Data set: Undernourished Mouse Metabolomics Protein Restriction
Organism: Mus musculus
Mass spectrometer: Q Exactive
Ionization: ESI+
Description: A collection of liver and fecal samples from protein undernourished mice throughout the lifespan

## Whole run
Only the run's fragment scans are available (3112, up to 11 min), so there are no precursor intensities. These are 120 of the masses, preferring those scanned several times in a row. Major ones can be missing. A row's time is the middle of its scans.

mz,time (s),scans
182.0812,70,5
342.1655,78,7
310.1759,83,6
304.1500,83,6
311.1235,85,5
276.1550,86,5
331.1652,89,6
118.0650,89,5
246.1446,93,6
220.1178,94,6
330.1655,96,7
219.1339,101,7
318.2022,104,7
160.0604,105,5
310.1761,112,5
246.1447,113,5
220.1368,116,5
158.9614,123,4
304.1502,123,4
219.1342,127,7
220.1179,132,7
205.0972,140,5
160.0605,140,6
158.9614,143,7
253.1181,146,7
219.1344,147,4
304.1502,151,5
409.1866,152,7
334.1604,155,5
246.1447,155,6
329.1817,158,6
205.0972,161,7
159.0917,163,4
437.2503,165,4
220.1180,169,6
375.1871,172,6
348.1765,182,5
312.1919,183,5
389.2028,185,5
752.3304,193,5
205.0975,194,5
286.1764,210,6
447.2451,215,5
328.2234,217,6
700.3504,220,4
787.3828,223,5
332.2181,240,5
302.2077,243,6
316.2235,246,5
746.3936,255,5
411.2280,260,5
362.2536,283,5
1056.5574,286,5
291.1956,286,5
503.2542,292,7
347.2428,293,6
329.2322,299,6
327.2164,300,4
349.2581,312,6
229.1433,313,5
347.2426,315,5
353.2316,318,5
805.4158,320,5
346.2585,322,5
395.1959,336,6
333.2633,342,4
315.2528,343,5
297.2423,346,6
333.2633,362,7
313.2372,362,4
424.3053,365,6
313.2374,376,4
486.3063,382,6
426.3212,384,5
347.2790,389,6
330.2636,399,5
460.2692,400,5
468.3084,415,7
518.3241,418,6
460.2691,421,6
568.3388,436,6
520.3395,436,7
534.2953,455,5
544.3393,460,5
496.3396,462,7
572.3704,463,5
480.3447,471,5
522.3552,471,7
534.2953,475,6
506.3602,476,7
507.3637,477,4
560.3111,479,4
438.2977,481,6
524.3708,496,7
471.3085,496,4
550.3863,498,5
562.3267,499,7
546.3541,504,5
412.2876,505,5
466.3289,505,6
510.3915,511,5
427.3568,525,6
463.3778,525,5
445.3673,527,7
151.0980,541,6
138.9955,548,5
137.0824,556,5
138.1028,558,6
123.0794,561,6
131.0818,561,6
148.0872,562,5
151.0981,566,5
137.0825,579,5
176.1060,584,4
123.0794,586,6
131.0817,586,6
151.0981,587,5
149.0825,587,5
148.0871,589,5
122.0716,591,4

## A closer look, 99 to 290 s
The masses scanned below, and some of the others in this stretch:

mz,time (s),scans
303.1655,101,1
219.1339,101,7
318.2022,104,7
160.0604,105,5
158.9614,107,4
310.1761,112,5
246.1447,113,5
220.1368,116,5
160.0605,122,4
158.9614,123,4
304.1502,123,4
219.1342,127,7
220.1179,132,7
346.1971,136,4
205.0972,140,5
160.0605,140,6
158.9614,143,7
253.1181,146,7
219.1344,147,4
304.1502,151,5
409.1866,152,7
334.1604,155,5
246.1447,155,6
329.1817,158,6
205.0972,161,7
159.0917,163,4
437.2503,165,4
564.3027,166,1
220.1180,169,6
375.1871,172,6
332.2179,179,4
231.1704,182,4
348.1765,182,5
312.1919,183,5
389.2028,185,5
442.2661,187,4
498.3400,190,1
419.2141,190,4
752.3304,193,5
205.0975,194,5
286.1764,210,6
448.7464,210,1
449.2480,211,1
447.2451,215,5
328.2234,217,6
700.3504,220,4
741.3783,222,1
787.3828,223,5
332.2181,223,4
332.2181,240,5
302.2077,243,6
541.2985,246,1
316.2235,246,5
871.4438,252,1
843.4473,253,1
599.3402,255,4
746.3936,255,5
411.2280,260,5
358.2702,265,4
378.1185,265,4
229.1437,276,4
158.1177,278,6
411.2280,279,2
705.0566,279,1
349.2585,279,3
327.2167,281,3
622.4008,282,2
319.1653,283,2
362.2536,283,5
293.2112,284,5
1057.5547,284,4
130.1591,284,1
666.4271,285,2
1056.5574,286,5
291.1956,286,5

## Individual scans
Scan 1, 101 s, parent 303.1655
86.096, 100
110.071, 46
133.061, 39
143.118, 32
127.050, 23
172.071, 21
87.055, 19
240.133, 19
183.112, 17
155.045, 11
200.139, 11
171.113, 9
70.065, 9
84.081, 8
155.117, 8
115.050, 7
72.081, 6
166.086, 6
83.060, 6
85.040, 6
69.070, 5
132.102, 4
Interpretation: Ion formula probably C12H23N4O5+.
Possible structures for C12H22N4O5 [M+H]+ (probability):
  Gly-Asn-Ile, CCC(C)C(NC(=O)C(CC(N)=O)NC(=O)CN)C(=O)O: 0.06
  Asn-Gly-Ile, CCC(C)C(NC(=O)CNC(=O)C(N)CC(N)=O)C(=O)O: 0.05
  CCC(C)C(NC(=O)CNC(=O)CNC(=O)CN)C(=O)O (in silico): 0.04
  none of these: 0.85

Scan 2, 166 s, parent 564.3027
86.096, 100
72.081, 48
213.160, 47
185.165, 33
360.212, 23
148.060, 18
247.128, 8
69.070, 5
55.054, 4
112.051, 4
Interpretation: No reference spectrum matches. No confident formula. Low-mass fragments fit 148.060 C5H10NO4+, 86.096 C5H12N+, 72.081 C4H10N+, 69.070 C5H9+. Often a marker: 86.096 (leucine or isoleucine immonium); isomers are possible.

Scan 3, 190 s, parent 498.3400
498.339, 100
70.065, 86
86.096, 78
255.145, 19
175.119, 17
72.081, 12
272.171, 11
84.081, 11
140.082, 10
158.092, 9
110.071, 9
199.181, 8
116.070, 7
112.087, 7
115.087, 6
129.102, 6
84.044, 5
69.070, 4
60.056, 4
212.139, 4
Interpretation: Ion formula C23H44N7O5+; adduct and structure open.

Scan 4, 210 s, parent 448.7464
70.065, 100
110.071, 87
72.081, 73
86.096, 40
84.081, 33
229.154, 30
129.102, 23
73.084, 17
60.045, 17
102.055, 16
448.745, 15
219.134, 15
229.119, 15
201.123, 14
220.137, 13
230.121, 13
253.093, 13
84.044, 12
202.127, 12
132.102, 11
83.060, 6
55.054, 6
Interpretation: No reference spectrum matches. No confident formula. Low-mass fragments fit 110.071 C5H8N3+, 86.096 C5H12N+, 84.081 C5H10N+, 72.081 C4H10N+, 70.065 C4H8N+. Often a marker: 110.071 (histidine immonium), 86.096 (leucine or isoleucine immonium), 84.081 (lysine or pipecolate immonium); isomers are possible.

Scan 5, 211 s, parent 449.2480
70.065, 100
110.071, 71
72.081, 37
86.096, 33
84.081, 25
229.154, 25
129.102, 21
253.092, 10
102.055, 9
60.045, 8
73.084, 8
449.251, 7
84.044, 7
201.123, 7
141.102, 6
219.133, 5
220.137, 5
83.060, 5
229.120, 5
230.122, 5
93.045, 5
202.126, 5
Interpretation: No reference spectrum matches. No confident formula. Low-mass fragments fit 110.071 C5H8N3+, 86.096 C5H12N+, 84.081 C5H10N+, 72.081 C4H10N+, 70.065 C4H8N+. Often a marker: 110.071 (histidine immonium), 86.096 (leucine or isoleucine immonium), 84.081 (lysine or pipecolate immonium); isomers are possible.

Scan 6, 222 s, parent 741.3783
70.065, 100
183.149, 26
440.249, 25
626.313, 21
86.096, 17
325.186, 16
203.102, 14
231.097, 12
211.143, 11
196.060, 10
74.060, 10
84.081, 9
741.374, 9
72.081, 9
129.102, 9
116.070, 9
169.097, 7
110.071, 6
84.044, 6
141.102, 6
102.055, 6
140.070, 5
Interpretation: Ion formula probably C32H53N8O12+.
Possible structures for C32H52N8O12 [M+H]+ (probability):
  CC(C)CC(NC(=O)C1CCCN1C(=O)C(C)NC(=O)C(CCC(=O)O)NC(=O)C(N)C(C)O)C(=O)NC(CC(N)=O)C(=O)N1CCCC1C(=O)O (in silico): 0.12
  none of these: 0.88

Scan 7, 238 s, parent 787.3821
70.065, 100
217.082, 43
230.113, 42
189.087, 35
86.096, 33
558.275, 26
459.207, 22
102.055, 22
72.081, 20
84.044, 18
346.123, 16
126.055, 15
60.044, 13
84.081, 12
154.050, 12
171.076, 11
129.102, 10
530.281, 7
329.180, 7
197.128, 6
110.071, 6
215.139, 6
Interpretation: C33H55N8O14+; most likely C33H54N8O14 as [M+H]+. No structure assigned.
Possible structures for C33H54N8O14 [M+H]+ (probability):
  CCC(C)C(NC(=O)C(CCC(=O)O)NC(=O)C(CCC(=O)O)NC(=O)C(N)CO)C(=O)NC(C(=O)N1CCCC1C(=O)NC(CC(N)=O)C(=O)O)C(C)C (in silico): 0.11
  none of these: 0.89

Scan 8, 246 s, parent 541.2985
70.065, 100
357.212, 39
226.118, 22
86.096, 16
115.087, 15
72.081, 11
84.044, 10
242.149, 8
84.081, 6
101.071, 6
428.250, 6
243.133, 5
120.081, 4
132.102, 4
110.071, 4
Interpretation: Ion formula probably C24H41N6O8+. Another ion of the same compound would help confirm this.

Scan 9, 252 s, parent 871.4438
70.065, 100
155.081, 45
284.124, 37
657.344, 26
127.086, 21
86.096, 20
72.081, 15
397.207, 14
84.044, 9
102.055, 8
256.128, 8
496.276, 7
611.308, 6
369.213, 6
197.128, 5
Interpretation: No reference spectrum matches. No confident formula. Low-mass fragments fit 155.081 C7H11N2O2+, 127.086 C6H11N2O+, 86.096 C5H12N+, 72.081 C4H10N+, 70.065 C4H8N+. Often a marker: 86.096 (leucine or isoleucine immonium), 70.065 (proline immonium); isomers are possible.

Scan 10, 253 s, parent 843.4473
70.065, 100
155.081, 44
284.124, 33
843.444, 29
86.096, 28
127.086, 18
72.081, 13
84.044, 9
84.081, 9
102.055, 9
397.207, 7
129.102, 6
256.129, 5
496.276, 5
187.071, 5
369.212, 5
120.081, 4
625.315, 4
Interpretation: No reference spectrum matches. No confident formula. Low-mass fragments fit 155.081 C7H11N2O2+, 127.086 C6H11N2O+, 86.096 C5H12N+, 72.081 C4H10N+, 70.065 C4H8N+. Often a marker: 86.096 (leucine or isoleucine immonium), 70.065 (proline immonium); isomers are possible.

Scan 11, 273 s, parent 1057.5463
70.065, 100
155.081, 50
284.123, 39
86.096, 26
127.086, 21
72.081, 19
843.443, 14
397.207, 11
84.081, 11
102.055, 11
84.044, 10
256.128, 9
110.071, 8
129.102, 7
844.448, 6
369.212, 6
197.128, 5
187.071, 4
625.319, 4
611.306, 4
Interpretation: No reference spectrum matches. No confident formula. Low-mass fragments fit 155.081 C7H11N2O2+, 127.086 C6H11N2O+, 86.096 C5H12N+, 72.081 C4H10N+, 70.065 C4H8N+. Often a marker: 86.096 (leucine or isoleucine immonium), 70.065 (proline immonium); isomers are possible.

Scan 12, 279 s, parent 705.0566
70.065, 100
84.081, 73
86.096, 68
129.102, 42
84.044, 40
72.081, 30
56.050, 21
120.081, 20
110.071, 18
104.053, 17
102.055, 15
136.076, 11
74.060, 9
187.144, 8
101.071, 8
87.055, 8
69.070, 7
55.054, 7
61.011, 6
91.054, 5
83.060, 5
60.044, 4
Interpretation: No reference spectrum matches. No confident formula. Low-mass fragments fit 129.102 C6H13N2O+, 86.096 C5H12N+, 84.081 C5H10N+, 84.044 C4H6NO+, 70.065 C4H8N+. Often a marker: 86.096 (leucine or isoleucine immonium), 84.081 (lysine or pipecolate immonium), 84.044 (glutamate or glutamine fragment); isomers are possible.

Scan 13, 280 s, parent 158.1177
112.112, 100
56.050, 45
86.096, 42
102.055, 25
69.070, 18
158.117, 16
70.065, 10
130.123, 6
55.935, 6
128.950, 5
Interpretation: C8H16NO2+; most likely C8H15NO2 as [M+H]+. No structure assigned.
Possible structures for C8H15NO2 [M+H]+ (probability):
  2-(ethenylamino)-4-methylpentanoic acid, C=CNC(CC(C)C)C(=O)O: 0.13
  2-methyl-4-(2-methylpropyl)-1,3-oxazolidin-5-one, CC(C)CC1NC(C)OC1=O: 0.04
  none of these: 0.83

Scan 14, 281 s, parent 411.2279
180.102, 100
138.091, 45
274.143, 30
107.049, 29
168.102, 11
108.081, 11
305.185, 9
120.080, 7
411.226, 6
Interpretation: C24H31N2O4+; most likely C24H30N2O4 as [M+H]+. No structure assigned.

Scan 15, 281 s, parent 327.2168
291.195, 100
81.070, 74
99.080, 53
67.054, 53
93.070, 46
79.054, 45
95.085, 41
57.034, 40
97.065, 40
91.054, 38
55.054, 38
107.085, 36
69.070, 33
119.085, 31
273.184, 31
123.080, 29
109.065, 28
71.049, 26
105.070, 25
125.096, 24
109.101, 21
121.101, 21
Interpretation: Level 4: C18H31O5+.

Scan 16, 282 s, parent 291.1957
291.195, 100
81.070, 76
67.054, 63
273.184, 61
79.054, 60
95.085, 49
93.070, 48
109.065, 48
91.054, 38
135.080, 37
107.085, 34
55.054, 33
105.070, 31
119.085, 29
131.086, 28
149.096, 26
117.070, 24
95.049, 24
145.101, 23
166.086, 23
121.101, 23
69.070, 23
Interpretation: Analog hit: FA 18:3;O2 | [M+H-H2O]+ | delta -2.0157 | -H2. That gives C18H27O3+. Treat the relationship as a lead only.

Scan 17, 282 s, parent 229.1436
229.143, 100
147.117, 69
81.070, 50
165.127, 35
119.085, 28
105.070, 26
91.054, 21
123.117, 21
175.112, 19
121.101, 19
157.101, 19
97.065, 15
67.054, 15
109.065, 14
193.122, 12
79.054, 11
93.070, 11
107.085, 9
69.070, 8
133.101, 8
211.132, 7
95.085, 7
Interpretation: [M+H]+ of FA 12:2;O2, C12H20O4; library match, given at the level the spectrum supports. Only the carbons, unsaturation and extra oxygens of the chain are known.

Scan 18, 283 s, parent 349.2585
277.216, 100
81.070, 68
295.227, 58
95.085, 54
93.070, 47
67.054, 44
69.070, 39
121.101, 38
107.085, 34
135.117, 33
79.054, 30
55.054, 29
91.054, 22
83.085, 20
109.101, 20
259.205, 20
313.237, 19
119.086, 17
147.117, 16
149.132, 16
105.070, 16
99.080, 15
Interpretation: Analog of FA 18:1;O2; mass difference +34.0055, +H2O2. Ion C18H37O6+, neutral C18H36O6. The link is tentative.

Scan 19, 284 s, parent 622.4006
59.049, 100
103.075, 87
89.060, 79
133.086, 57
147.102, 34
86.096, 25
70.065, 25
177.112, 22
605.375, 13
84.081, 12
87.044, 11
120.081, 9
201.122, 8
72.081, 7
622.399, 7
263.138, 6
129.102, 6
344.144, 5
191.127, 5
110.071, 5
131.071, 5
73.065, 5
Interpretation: Ion formula C27H60NO14+; adduct and structure open.

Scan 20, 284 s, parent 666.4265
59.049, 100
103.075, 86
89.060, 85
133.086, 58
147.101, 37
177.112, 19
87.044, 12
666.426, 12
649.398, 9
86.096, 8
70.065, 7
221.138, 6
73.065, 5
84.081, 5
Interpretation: C29H64NO15+; most likely C29H60O15 as [M+NH4]+. No structure assigned.
Possible structures for C29H60O15 [M+NH4]+ (probability):
  COCCOCCOCCOCCOCCOCCOCCOCCOCCOCCOCCOCCOCCOCCO: 0.49
  none of these: 0.51

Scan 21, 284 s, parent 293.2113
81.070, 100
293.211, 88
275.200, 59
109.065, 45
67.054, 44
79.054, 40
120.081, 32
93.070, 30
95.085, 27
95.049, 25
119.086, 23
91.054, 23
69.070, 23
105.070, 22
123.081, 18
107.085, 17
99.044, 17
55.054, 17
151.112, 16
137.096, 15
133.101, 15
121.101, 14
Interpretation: The ion is best explained as C18H29O3+.

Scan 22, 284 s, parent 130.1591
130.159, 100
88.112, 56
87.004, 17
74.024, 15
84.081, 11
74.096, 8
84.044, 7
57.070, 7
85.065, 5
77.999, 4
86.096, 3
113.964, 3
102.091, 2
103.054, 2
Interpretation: Ion formula C8H20N+; adduct and structure open.

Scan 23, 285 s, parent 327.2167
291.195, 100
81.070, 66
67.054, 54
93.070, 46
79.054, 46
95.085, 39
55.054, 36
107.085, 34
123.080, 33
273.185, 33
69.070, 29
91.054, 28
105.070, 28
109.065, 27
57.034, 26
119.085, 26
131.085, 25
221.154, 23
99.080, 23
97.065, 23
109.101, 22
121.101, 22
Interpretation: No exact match. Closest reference: FA 18:3;O2 ([M+H-H2O]+ 293.2111), shifted by +34.0055 (+H2O2). That gives C18H31O5+. Likely change: two hydroxyls across a double bond. The formula is firmer than the structure.

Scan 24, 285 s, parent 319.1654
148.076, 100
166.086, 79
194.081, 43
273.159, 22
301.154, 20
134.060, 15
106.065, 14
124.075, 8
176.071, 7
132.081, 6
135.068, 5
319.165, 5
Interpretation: C17H23N2O4+; most likely C17H22N2O4 as [M+H]+. No structure assigned.

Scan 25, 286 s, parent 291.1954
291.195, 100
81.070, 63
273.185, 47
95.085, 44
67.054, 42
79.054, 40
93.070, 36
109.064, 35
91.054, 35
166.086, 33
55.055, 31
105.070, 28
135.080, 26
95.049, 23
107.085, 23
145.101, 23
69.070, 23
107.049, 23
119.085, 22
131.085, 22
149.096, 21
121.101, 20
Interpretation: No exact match. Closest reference: FA 18:3;O2 ([M+H-H2O]+ 293.2111), shifted by -2.0157 (-H2). Ion formula C18H27O3+. The link is tentative.

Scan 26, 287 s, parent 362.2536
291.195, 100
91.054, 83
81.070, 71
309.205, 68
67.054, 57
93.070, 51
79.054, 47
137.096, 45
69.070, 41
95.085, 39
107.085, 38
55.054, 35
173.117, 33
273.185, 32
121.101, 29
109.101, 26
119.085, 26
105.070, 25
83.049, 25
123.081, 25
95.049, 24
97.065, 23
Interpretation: Ion formula C18H36NO6+; adduct and structure open.

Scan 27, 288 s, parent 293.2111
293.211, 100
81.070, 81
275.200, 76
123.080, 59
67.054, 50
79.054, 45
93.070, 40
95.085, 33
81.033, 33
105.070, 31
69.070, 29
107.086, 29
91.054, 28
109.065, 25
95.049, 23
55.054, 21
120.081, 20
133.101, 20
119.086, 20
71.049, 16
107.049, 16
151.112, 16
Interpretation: Level 4: C18H29O3+.

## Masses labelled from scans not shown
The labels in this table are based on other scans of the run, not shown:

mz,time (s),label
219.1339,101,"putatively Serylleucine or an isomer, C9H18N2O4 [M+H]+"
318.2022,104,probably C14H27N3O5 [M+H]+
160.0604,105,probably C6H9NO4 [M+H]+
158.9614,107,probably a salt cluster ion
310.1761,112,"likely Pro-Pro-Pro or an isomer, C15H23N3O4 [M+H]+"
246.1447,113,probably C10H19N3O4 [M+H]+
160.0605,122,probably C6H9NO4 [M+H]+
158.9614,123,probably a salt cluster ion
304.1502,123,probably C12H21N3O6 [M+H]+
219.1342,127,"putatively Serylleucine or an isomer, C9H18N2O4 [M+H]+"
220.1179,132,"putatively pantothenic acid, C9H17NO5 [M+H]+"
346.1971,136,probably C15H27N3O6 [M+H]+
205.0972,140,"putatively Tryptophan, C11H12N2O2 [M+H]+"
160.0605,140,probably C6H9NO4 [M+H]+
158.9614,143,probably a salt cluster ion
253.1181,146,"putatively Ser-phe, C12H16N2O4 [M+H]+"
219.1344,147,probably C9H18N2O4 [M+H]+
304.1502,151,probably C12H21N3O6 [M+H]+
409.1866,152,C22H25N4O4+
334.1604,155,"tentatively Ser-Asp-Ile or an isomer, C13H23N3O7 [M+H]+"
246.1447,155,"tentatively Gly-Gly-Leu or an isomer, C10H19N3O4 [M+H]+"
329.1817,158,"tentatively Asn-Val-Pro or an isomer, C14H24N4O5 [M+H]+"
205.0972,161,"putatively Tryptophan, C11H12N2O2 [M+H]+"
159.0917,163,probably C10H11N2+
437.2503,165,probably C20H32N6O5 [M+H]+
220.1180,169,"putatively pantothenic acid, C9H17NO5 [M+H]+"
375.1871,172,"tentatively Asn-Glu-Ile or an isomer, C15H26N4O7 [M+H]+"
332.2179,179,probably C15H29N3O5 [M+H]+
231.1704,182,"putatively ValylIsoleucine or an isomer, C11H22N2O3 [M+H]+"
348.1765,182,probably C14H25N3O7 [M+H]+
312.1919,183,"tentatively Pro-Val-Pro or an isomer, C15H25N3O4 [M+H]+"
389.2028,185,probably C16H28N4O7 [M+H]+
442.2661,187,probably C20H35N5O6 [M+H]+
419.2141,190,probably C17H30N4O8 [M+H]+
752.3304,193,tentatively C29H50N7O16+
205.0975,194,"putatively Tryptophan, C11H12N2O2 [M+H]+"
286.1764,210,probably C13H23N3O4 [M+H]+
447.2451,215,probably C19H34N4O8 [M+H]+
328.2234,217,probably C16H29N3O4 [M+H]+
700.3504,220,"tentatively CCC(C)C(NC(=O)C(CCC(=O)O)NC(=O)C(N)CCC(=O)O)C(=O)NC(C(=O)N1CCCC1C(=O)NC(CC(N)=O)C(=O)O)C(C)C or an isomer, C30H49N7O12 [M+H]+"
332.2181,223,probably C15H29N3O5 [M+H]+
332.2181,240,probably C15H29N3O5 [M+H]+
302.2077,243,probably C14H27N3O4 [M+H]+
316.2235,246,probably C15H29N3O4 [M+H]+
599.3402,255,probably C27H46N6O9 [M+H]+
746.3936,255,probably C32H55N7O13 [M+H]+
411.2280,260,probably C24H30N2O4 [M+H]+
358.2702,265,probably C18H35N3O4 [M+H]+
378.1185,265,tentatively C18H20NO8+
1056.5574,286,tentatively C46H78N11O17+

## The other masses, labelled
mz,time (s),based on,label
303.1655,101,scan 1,tentatively C12H23N4O5+
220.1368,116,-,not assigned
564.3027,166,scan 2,not assigned
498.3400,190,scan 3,C23H44N7O5+
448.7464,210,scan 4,not assigned
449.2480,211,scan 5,not assigned
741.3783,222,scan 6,tentatively C32H53N8O12+
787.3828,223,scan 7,probably C33H54N8O14 [M+H]+
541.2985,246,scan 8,tentatively C24H41N6O8+
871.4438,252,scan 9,not assigned
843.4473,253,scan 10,not assigned
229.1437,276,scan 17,"putatively FA 12:2;O2, C12H20O4 [M+H]+"
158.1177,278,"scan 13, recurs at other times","probably C8H15NO2 [M+H]+ (perhaps background, or a peak's tail)"
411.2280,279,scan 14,probably C24H30N2O4 [M+H]+
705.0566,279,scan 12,not assigned
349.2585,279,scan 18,C18H37O6+
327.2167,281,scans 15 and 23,C18H31O5+
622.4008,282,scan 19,"C27H60NO14+, in a PEG-type series, so probably a contaminant"
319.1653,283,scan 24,probably C17H22N2O4 [M+H]+
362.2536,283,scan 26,C18H36NO6+
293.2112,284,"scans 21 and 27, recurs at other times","C18H29O3+ (perhaps background, or a peak's tail)"
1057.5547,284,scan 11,not assigned
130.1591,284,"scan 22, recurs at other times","C8H20N+ (perhaps background, or a peak's tail)"
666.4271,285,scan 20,"probably C29H60O15 [M+NH4]+, in a PEG-type series, so probably a contaminant"
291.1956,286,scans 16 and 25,C18H27O3+